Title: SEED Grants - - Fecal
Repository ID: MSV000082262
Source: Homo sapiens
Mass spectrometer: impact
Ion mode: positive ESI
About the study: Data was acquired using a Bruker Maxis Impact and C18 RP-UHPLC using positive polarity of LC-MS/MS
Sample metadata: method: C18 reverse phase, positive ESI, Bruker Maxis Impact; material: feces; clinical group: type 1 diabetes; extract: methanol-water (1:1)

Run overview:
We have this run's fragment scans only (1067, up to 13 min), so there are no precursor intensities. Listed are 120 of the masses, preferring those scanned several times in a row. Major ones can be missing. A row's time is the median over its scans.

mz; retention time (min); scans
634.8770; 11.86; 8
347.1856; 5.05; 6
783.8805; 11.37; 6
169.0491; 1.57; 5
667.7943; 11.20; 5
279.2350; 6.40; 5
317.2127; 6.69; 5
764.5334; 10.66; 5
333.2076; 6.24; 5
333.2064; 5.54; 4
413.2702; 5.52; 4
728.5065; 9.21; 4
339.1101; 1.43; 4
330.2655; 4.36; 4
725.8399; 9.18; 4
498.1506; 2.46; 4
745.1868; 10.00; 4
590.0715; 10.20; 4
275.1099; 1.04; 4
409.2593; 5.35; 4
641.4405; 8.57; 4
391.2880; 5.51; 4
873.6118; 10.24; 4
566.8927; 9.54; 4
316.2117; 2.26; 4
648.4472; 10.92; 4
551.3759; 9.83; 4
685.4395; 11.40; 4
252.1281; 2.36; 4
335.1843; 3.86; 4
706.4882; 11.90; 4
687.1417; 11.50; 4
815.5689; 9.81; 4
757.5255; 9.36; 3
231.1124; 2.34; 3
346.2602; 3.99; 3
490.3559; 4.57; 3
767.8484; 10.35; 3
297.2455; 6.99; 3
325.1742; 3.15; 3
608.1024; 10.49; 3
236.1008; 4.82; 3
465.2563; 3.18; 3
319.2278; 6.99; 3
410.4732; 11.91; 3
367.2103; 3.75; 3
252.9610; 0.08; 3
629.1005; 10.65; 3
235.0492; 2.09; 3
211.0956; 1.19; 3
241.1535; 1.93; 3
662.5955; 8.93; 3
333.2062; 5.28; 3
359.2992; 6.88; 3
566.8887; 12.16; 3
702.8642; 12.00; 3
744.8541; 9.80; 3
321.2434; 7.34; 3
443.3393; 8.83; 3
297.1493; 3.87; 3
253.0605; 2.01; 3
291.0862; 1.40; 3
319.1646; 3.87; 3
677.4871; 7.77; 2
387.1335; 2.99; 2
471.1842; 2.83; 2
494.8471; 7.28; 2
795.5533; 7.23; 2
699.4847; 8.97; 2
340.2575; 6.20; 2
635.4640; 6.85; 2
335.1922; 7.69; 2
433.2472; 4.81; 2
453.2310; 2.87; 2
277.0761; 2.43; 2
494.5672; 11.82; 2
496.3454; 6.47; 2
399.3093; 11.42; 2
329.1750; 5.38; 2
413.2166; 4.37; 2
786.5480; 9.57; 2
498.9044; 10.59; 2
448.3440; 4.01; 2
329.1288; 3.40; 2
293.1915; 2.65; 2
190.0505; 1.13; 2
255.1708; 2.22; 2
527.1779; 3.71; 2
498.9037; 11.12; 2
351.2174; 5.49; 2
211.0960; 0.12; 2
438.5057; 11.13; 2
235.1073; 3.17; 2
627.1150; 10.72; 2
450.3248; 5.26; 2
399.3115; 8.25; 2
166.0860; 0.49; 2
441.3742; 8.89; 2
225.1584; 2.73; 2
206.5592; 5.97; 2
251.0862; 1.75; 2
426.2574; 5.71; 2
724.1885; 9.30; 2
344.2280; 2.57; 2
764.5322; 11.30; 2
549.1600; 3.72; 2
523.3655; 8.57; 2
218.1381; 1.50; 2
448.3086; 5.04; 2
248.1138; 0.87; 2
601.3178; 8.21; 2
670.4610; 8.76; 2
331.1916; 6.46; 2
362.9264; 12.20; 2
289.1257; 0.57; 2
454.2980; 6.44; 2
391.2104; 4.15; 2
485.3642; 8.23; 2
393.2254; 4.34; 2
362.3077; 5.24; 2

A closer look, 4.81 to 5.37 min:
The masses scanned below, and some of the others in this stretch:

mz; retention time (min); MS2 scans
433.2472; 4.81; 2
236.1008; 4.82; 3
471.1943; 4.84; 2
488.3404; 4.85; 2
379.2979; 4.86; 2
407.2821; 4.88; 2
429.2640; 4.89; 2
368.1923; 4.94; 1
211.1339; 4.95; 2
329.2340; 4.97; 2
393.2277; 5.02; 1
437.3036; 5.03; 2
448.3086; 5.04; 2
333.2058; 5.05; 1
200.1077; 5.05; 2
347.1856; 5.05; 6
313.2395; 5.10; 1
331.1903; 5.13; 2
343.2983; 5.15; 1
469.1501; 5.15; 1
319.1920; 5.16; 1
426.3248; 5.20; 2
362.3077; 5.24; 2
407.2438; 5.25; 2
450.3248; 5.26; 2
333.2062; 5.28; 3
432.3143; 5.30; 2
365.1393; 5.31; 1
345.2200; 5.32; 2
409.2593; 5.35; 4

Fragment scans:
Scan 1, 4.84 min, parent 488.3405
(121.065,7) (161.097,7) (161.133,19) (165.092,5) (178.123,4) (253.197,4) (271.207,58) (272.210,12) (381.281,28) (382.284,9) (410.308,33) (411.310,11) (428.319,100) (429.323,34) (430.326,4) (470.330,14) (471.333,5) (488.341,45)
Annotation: The ion is C29H46NO5+. Class: Steroids and steroid derivatives.
Peaks:
  488.341 C29H46NO5+ (precursor)
  470.330 C29H44NO4+ loss of H2O
  428.319 C27H42NO3+ loss of C2H4O2
  410.308 C27H40NO2+ loss of C2H6O3
  381.281 C26H37O2+
  271.207 C19H27O+
  165.092 C10H13O2+
  161.133 C12H17+
  161.097 C11H13O+
  121.065 C8H9O+

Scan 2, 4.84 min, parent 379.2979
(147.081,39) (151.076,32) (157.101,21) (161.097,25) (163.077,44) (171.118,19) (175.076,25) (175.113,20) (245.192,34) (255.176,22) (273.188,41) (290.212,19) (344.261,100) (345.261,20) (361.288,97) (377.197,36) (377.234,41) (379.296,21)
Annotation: C22H39N2O3+; most likely C22H38N2O3 as [M+H]+. No structure assigned.
Peaks:
  379.296 C22H39N2O3+ (precursor)
  361.288 C22H37N2O2+ loss of H2O
  344.261 C22H34NO2+ loss of H2O + NH3
  290.212 C18H28NO2+ loss of C4H11NO
  245.192 C17H25O+
  175.113 C12H15O+
  175.076 C11H11O2+
  171.118 C13H15+
  163.077 C10H11O2+
  161.097 C11H13O+
  157.101 C12H13+
  151.076 C9H11O2+
  147.081 C10H11O+

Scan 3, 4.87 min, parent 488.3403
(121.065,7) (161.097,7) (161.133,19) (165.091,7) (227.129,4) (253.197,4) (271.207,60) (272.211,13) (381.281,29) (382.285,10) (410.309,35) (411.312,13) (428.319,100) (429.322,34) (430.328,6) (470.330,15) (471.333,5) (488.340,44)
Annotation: C29H46NO5+; most likely C29H45NO5 as [M+H]+. No structure assigned. Class: Steroids and steroid derivatives.
Peaks:
  488.340 C29H46NO5+ (precursor)
  470.330 C29H44NO4+ loss of H2O
  428.319 C27H42NO3+ loss of C2H4O2
  410.309 C27H40NO2+ loss of C2H6O3
  381.281 C26H37O2+
  271.207 C19H27O+
  165.091 C10H13O2+
  161.133 C12H17+
  161.097 C11H13O+
  121.065 C8H9O+

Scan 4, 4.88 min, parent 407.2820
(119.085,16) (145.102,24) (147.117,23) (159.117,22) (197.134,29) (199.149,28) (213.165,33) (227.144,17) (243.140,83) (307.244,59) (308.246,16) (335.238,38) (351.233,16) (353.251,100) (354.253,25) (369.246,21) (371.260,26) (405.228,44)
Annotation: C24H38O5, [M+H]+: 3-alpha-7-beta-12-keto or an isomer (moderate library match). CC(CCC(=O)O)C1CCC2C3C(O)CC4CC(O)CCC4(C)C3CC(=O)C12C. Compound class: Steroids and steroid derivatives.
Peaks:
  371.260 C24H35O3+ loss of 2 H2O
  353.251 C24H33O2+ loss of 3 H2O
  335.238 C24H31O+
  307.244 C23H31+
  213.165 C16H21+
  199.149 C15H19+
  197.134 C15H17+
  159.117 C12H15+
  147.117 C11H15+
  145.102 C11H13+
  119.085 C9H11+

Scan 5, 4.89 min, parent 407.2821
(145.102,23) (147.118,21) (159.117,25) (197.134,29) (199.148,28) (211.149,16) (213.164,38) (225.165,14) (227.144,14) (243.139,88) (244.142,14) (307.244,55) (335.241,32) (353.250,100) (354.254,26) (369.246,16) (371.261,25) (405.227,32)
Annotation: Level 3: C24H38O5 | [M+H]+ | 3-alpha-7-beta-12-keto or isomer | CC(CCC(=O)O)C1CCC2C3C(O)CC4CC(O)CCC4(C)C3CC(=O)C12C. Class: Lipids and lipid-like molecules > Steroids and steroid derivatives.
Peaks:
  371.261 C24H35O3+ loss of 2 H2O
  353.250 C24H33O2+ loss of 3 H2O
  335.241 C24H31O+
  213.164 C16H21+
  211.149 C16H19+
  199.148 C15H19+
  197.134 C15H17+
  159.117 C12H15+
  147.118 C11H15+
  145.102 C11H13+

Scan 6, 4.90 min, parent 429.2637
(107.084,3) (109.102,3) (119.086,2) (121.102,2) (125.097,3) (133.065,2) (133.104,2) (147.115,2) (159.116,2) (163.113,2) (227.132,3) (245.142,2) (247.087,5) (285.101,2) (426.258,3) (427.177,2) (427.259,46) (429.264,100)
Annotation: Appears at about the same time as scan 4, and together they fit one molecule, C24H38O5, as [M+H]+ there and [M+Na]+ here. So this ion is probably C24H38NaO5+.

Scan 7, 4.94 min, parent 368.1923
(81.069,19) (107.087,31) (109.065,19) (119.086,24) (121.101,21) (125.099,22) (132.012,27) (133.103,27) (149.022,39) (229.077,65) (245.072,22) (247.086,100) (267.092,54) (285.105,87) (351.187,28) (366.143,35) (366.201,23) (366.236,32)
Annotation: C19H30NO4S+; most likely C19H29NO4S as [M+H]+. No structure assigned. A better scan would help confirm this.
Peaks:
  149.022 C8H5O3+
  133.103 C10H13+
  132.012 C4H6NO2S+
  121.101 C9H13+
  119.086 C9H11+
  109.065 C7H9O+
  107.087 C8H11+
  81.069 C6H9+

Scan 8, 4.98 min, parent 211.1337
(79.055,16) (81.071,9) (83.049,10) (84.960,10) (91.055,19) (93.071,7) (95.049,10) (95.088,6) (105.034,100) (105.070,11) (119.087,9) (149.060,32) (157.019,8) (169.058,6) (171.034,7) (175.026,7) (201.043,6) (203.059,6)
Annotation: C12H19O3+; most likely C12H18O3 as [M+H]+. No structure assigned.
Peaks:
  149.060 C9H9O2+
  119.087 C9H11+ loss of C3H8O3
  105.070 C8H9+
  105.034 C7H5O+
  95.088 C7H11+
  95.049 C6H7O+
  93.071 C7H9+
  91.055 C7H7+
  83.049 C5H7O+
  81.071 C6H9+
  79.055 C6H7+

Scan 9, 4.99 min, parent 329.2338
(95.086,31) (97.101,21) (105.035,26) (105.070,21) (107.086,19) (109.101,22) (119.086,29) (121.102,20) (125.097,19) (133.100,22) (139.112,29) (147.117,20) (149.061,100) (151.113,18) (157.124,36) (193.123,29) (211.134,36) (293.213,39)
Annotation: A weak lead: FA 18:2;O3, C18H32O5, [M+H]+.
Peaks:
  293.213 C18H29O3+ loss of 2 H2O
  211.134 C12H19O3+
  157.124 C9H17O2+
  151.113 C10H15O+
  149.061 C9H9O2+
  147.117 C11H15+
  139.112 C9H15O+
  133.100 C10H13+
  125.097 C8H13O+
  121.102 C9H13+
  119.086 C9H11+
  109.101 C8H13+
  107.086 C8H11+
  105.070 C8H9+
  105.035 C7H5O+
  97.101 C7H13+
  95.086 C7H11+

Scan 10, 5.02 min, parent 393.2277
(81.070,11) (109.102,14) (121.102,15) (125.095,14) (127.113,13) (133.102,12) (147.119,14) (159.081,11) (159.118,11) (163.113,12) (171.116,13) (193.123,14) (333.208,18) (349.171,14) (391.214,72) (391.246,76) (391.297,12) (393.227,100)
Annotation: Losses from the precursor: C2H4O2 to 333.208. By mass alone: 109.102 C8H13+.

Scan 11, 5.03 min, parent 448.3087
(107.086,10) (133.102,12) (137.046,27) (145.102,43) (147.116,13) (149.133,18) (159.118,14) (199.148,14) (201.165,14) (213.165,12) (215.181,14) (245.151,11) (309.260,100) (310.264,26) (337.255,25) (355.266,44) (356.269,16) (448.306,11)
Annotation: The ion is C26H42NO5+. Class: Steroids and steroid derivatives.
Peaks:
  448.306 C26H42NO5+ (precursor)
  355.266 C24H35O2+ loss of C2H7NO3
  337.255 C24H33O+
  309.260 C23H33+
  215.181 C16H23+
  213.165 C16H21+
  201.165 C15H21+
  199.148 C15H19+
  159.118 C12H15+
  149.133 C11H17+
  147.116 C11H15+
  145.102 C11H13+
  137.046 C4H9O5+
  133.102 C10H13+
  107.086 C8H11+

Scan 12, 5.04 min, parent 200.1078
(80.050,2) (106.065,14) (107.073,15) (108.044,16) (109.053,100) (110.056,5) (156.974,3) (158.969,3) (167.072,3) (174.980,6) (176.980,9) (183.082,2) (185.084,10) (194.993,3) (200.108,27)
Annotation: Tentatively 3-(4-methylanilino)phenol, Cc1ccc(Nc2cccc(O)c2)cc1 or a related isomer (C13H13NO, [M+H]+). Class: Benzene and substituted derivatives.
Peaks:
  200.108 C13H14NO+ (precursor)
  108.044 C6H6NO+ loss of C7H8
  106.065 C7H8N+ loss of C6H6O

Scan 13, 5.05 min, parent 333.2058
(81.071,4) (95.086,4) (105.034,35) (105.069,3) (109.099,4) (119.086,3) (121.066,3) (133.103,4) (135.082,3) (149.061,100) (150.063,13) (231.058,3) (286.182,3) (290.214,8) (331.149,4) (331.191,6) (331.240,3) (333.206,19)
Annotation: Formula candidates: C15H29N2O6+ 0.09.

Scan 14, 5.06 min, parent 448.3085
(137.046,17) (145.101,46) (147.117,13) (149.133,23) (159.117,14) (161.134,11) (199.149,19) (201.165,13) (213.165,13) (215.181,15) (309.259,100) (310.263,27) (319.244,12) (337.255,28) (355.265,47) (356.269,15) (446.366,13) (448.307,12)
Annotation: The ion is C26H42NO5+.
Peaks:
  448.307 C26H42NO5+ (precursor)
  355.265 C24H35O2+ loss of C2H7NO3
  337.255 C24H33O+
  319.244 C24H31+
  309.259 C23H33+
  215.181 C16H23+
  213.165 C16H21+
  201.165 C15H21+
  199.149 C15H19+
  161.134 C12H17+
  159.117 C12H15+
  149.133 C11H17+
  147.117 C11H15+
  145.101 C11H13+
  137.046 C4H9O5+

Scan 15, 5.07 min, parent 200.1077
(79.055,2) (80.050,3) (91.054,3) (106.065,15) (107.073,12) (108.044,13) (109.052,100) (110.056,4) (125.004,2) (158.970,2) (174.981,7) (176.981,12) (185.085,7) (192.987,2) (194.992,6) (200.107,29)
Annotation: C13H14NO+; most likely C13H13NO as [M+H]+. No structure assigned. Class: Benzene and substituted derivatives.
Peaks:
  200.107 C13H14NO+ (precursor)
  108.044 C6H6NO+ loss of C7H8
  106.065 C7H8N+ loss of C6H6O

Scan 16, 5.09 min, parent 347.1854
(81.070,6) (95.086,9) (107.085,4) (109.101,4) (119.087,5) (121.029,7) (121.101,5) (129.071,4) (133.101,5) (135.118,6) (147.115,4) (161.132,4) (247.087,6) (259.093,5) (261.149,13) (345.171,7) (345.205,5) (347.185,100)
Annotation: Ion formula probably C20H27O5+. A better scan would help confirm this.
Peaks:
  347.185 C20H27O5+ (precursor)
  261.149 C16H21O3+ loss of C4H6O2
  161.132 C12H17+
  135.118 C10H15+
  133.101 C10H13+
  129.071 C10H9+
  121.101 C9H13+
  121.029 C7H5O2+
  119.087 C9H11+
  109.101 C8H13+
  107.085 C8H11+
  95.086 C7H11+
  81.070 C6H9+

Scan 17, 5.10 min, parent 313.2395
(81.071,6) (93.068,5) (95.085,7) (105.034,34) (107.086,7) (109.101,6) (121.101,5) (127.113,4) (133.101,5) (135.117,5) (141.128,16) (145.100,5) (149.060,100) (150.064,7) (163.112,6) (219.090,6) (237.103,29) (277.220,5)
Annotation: Ion formula probably C18H33O4+.
Peaks:
  277.220 C18H29O2+ loss of 2 H2O
  163.112 C11H15O+
  149.060 C9H9O2+
  145.100 C11H13+
  141.128 C9H17O+
  135.117 C10H15+
  133.101 C10H13+
  127.113 C8H15O+
  121.101 C9H13+
  109.101 C8H13+
  107.086 C8H11+
  105.034 C7H5O+
  95.085 C7H11+
  93.068 C7H9+
  81.071 C6H9+

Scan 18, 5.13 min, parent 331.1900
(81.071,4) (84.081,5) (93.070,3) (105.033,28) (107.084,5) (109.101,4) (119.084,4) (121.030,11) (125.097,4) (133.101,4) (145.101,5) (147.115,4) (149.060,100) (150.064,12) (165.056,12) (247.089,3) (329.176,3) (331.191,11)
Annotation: Formula candidates: C15H27N2O6+ 0.09.

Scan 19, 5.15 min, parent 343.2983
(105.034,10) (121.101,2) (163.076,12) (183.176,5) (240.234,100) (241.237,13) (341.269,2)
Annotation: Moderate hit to Lauramidopropyl betaine, CCCCCCCCCCCC(=O)NCCC[N+](C)(C)CC(=O)[O-]; C19H38N2O3 as [M+H]+. The formula is firmer than the structure. Chain, branch and double-bond positions are not determined. Belongs to Organic acids and derivatives / Carboxylic acids and derivatives.
Peaks:
  240.234 C15H30NO+
  183.176 C12H23O+

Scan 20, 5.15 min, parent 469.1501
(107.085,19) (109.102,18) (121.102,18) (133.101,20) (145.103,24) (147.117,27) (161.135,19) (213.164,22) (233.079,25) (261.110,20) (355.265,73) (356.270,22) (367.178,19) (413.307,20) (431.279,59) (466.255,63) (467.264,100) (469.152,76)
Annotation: Ion formula probably C23H26NaO9+. A better scan would help confirm this.

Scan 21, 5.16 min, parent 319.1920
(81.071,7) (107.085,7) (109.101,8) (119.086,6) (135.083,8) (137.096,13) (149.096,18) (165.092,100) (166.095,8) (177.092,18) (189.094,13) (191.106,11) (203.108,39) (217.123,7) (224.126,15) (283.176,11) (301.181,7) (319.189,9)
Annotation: C19H27O4+; most likely C19H26O4 as [M+H]+. No structure assigned.
Peaks:
  319.189 C19H27O4+ (precursor)
  301.181 C19H25O3+ loss of H2O
  217.123 C14H17O2+
  203.108 C13H15O2+
  191.106 C12H15O2+
  189.094 C12H13O2+
  177.092 C11H13O2+
  165.092 C10H13O2+
  149.096 C10H13O+
  137.096 C9H13O+
  135.083 C9H11O+
  119.086 C9H11+
  109.101 C8H13+
  107.085 C8H11+
  81.071 C6H9+
Possible structures for C19H26O4 [M+H]+ (probability):
  Cc1c(C)c2c(c(C)c1O)C=CC(C)(CCCC(C)C(=O)O)O2 (in silico) (12%)
  other (88%)

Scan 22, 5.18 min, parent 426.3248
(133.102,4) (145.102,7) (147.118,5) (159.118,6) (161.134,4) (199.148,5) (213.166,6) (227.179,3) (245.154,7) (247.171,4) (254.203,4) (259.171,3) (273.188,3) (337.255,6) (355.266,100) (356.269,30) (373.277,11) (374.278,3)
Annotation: Tentative: cholic acid (C24H40O5, [M+NH4]+), OC1CC2C(C(O)CC3CC(O)CCC32C)C2CCC(C(C)CCC(=O)O)C12C, or a close isomer.
Peaks:
  373.277 C24H37O3+ loss of 2 H2O + NH3
  355.266 C24H35O2+
  337.255 C24H33O+
  227.179 C17H23+
  213.166 C16H21+
  199.148 C15H19+
  161.134 C12H17+
  159.118 C12H15+
  147.118 C11H15+
  145.102 C11H13+
  133.102 C10H13+

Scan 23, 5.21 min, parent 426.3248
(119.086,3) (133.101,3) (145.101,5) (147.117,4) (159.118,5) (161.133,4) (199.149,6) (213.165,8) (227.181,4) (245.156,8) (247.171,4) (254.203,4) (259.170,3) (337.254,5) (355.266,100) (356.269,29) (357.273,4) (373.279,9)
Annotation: Formula C24H40O5, ion [M+NH4]+. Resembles cholic acid (C1CC2C3C(O)CC4CC(O)CCC4(C)C3CC(O)C2(C)C1C(C)CCC(=O)O) but not peak for peak; possibly an isomer.
Peaks:
  355.266 C24H35O2+
  337.254 C24H33O+
  227.181 C17H23+
  213.165 C16H21+
  199.149 C15H19+
  161.133 C12H17+
  159.118 C12H15+
  147.117 C11H15+
  145.101 C11H13+
  133.101 C10H13+
  119.086 C9H11+

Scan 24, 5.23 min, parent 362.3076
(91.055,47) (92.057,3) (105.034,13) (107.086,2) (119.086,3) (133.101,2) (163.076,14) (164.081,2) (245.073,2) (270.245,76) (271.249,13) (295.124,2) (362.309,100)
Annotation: Tentatively C[N+](C)(CCCCCCCCCCCCCC(=O)O)Cc1ccccc1 or a related isomer (C23H40NO2, [M]+).
Peaks:
  362.309 C23H40NO2+ (precursor)
  270.245 C16H32NO2+ loss of C7H8
  163.076 C10H11O2+
  105.034 C7H5O+
  91.055 C7H7+

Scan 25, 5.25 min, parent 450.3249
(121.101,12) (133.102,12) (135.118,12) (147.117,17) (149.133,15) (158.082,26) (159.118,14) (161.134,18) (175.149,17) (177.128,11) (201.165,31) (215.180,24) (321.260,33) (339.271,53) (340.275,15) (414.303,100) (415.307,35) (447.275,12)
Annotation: C26H43NO5, [M+H]+: glycodeoxycholic acid or an isomer (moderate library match). CC(CCC(=O)NCC(=O)O)C1CCC2C3CCC4CC(O)CCC4(C)C3CC(O)C12C Ambiguous: Glycoursodeoxycholic acid (CC(CCC(=O)NCC(=O)O)C1CCC2C3C(O)CC4CC(O)CCC4(C)C3CCC12C) fits too. Belongs to Steroids and steroid derivatives.
Peaks:
  414.303 C26H40NO3+ loss of 2 H2O
  339.271 C24H35O+
  321.260 C24H33+
  215.180 C16H23+
  201.165 C15H21+
  177.128 C12H17O+
  175.149 C13H19+
  161.134 C12H17+
  159.118 C12H15+
  158.082 C7H12NO3+
  149.133 C11H17+
  147.117 C11H15+
  135.118 C10H15+
  133.102 C10H13+
  121.101 C9H13+

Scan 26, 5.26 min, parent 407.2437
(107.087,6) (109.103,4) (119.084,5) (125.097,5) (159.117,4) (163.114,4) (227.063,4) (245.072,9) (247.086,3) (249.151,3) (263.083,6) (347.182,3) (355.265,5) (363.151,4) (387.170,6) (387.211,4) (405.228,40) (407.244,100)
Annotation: By mass alone: 109.103 C8H13+, 107.087 C8H11+.

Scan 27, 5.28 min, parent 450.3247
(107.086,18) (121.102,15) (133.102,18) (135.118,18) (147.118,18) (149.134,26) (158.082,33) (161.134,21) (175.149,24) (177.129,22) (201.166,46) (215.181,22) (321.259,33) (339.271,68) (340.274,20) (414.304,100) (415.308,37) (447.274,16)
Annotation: [M+H]+ of C26H43NO5. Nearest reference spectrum Glycoursodeoxycholic acid, CC(CCC(=O)NCC(=O)O)C1CCC2C3C(O)CC4CC(O)CCC4(C)C3CCC12C; the fit is partial, so an isomer is as likely. Ambiguous: glycodeoxycholic acid (CC(CCC(=O)NCC(=O)O)C1CCC2C3CCC4CC(O)CCC4(C)C3CC(O)C12C) fits too.
Peaks:
  414.304 C26H40NO3+ loss of 2 H2O
  339.271 C24H35O+
  321.259 C24H33+
  215.181 C16H23+
  201.166 C15H21+
  177.129 C12H17O+
  175.149 C13H19+
  161.134 C12H17+
  158.082 C7H12NO3+
  149.134 C11H17+
  147.118 C11H15+
  135.118 C10H15+
  133.102 C10H13+
  121.102 C9H13+
  107.086 C8H11+

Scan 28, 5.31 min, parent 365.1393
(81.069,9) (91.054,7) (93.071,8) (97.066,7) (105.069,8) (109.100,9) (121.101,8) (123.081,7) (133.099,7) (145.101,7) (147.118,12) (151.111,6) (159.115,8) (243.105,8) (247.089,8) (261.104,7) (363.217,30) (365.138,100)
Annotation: Ion formula probably C20H22NaO5+. This ion alone may not settle the call.
Peaks:
  365.138 C20H22NaO5+ (precursor)
  147.118 C11H15+
  123.081 C8H11O+
  97.066 C6H9O+
  93.071 C7H9+
  91.054 C7H7+

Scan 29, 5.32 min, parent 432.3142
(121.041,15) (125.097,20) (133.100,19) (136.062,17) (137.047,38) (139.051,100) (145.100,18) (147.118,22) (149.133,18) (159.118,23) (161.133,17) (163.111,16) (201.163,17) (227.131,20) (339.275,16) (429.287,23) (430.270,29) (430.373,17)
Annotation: Ion formula probably C26H42NO4+.
Peaks:
  201.163 C15H21+
  163.111 C11H15O+
  161.133 C12H17+
  159.118 C12H15+
  149.133 C11H17+
  147.118 C11H15+
  145.100 C11H13+
  136.062 C4H10NO4+
  133.100 C10H13+
  125.097 C8H13O+

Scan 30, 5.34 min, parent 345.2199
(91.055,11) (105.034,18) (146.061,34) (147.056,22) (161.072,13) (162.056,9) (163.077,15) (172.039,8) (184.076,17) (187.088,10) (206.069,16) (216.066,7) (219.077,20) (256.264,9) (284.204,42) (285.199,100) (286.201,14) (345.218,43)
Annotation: C20H29N2O3+; most likely C20H28N2O3 as [M+H]+. No structure assigned.
Peaks:
  345.218 C20H29N2O3+ (precursor)
  285.199 C18H25N2O+ loss of C2H4O2
  284.204 C19H26NO+ loss of CH3NO2
  219.077 C11H11N2O3+
  216.066 C12H10NO3+
  187.088 C11H11N2O+
  184.076 C12H10NO+
  172.039 C10H6NO2+
  163.077 C10H11O2+
  162.056 C9H8NO2+
  161.072 C9H9N2O+
  147.056 C8H7N2O+
  146.061 C9H8NO+
  105.034 C7H5O+
  91.055 C7H7+

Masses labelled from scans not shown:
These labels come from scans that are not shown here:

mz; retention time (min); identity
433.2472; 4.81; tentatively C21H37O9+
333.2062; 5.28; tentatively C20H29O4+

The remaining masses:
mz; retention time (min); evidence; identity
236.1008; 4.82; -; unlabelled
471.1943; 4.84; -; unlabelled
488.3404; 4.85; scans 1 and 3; probably C29H45NO5 [M+H]+
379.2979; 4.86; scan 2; probably C22H38N2O3 [M+H]+
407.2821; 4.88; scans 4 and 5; tentatively 3-alpha-7-beta-12-keto or an isomer, C24H38O5 [M+H]+
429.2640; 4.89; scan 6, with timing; probably [M+Na]+ of the molecule that gives 407.2821 (tentatively 3-alpha-7-beta-12-keto or an isomer)
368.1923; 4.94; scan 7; probably C19H29NO4S [M+H]+
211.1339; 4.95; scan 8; probably C12H18O3 [M+H]+
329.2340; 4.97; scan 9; tentatively FA 18:2;O3, C18H32O5 [M+H]+
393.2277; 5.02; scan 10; unlabelled
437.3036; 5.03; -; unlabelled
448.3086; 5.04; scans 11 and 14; C26H42NO5+
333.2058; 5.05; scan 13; unlabelled
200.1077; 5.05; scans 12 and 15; tentatively 3-(4-methylanilino)phenol or an isomer, C13H13NO [M+H]+
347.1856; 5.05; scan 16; tentatively C20H27O5+
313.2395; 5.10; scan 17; tentatively C18H33O4+
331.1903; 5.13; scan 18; unlabelled
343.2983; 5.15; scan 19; tentatively Lauramidopropyl betaine or an isomer, C19H38N2O3 [M+H]+, usually a lab contaminant
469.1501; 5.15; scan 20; tentatively C23H26NaO9+
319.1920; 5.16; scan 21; probably C19H26O4 [M+H]+
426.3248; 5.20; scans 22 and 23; tentatively cholic acid or an isomer, C24H40O5 [M+NH4]+
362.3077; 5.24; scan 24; tentatively C[N+](C)(CCCCCCCCCCCCCC(=O)O)Cc1ccccc1 or an isomer, C23H40NO2 [M]+
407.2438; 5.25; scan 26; unlabelled
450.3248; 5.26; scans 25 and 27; tentatively glycodeoxycholic acid or an isomer, C26H43NO5 [M+H]+
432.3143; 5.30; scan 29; tentatively C26H42NO4+
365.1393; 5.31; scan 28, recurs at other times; tentatively C20H22NaO5+ (perhaps background, or a peak's tail)
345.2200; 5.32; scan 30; probably C20H28N2O3 [M+H]+
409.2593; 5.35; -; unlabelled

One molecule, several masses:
- At 4.88 min, 2 masses probably come from one molecule, tentatively 3-alpha-7-beta-12-keto or an isomer (C24H38O5): 407.2821 [M+H]+ and 429.2640 [M+Na]+.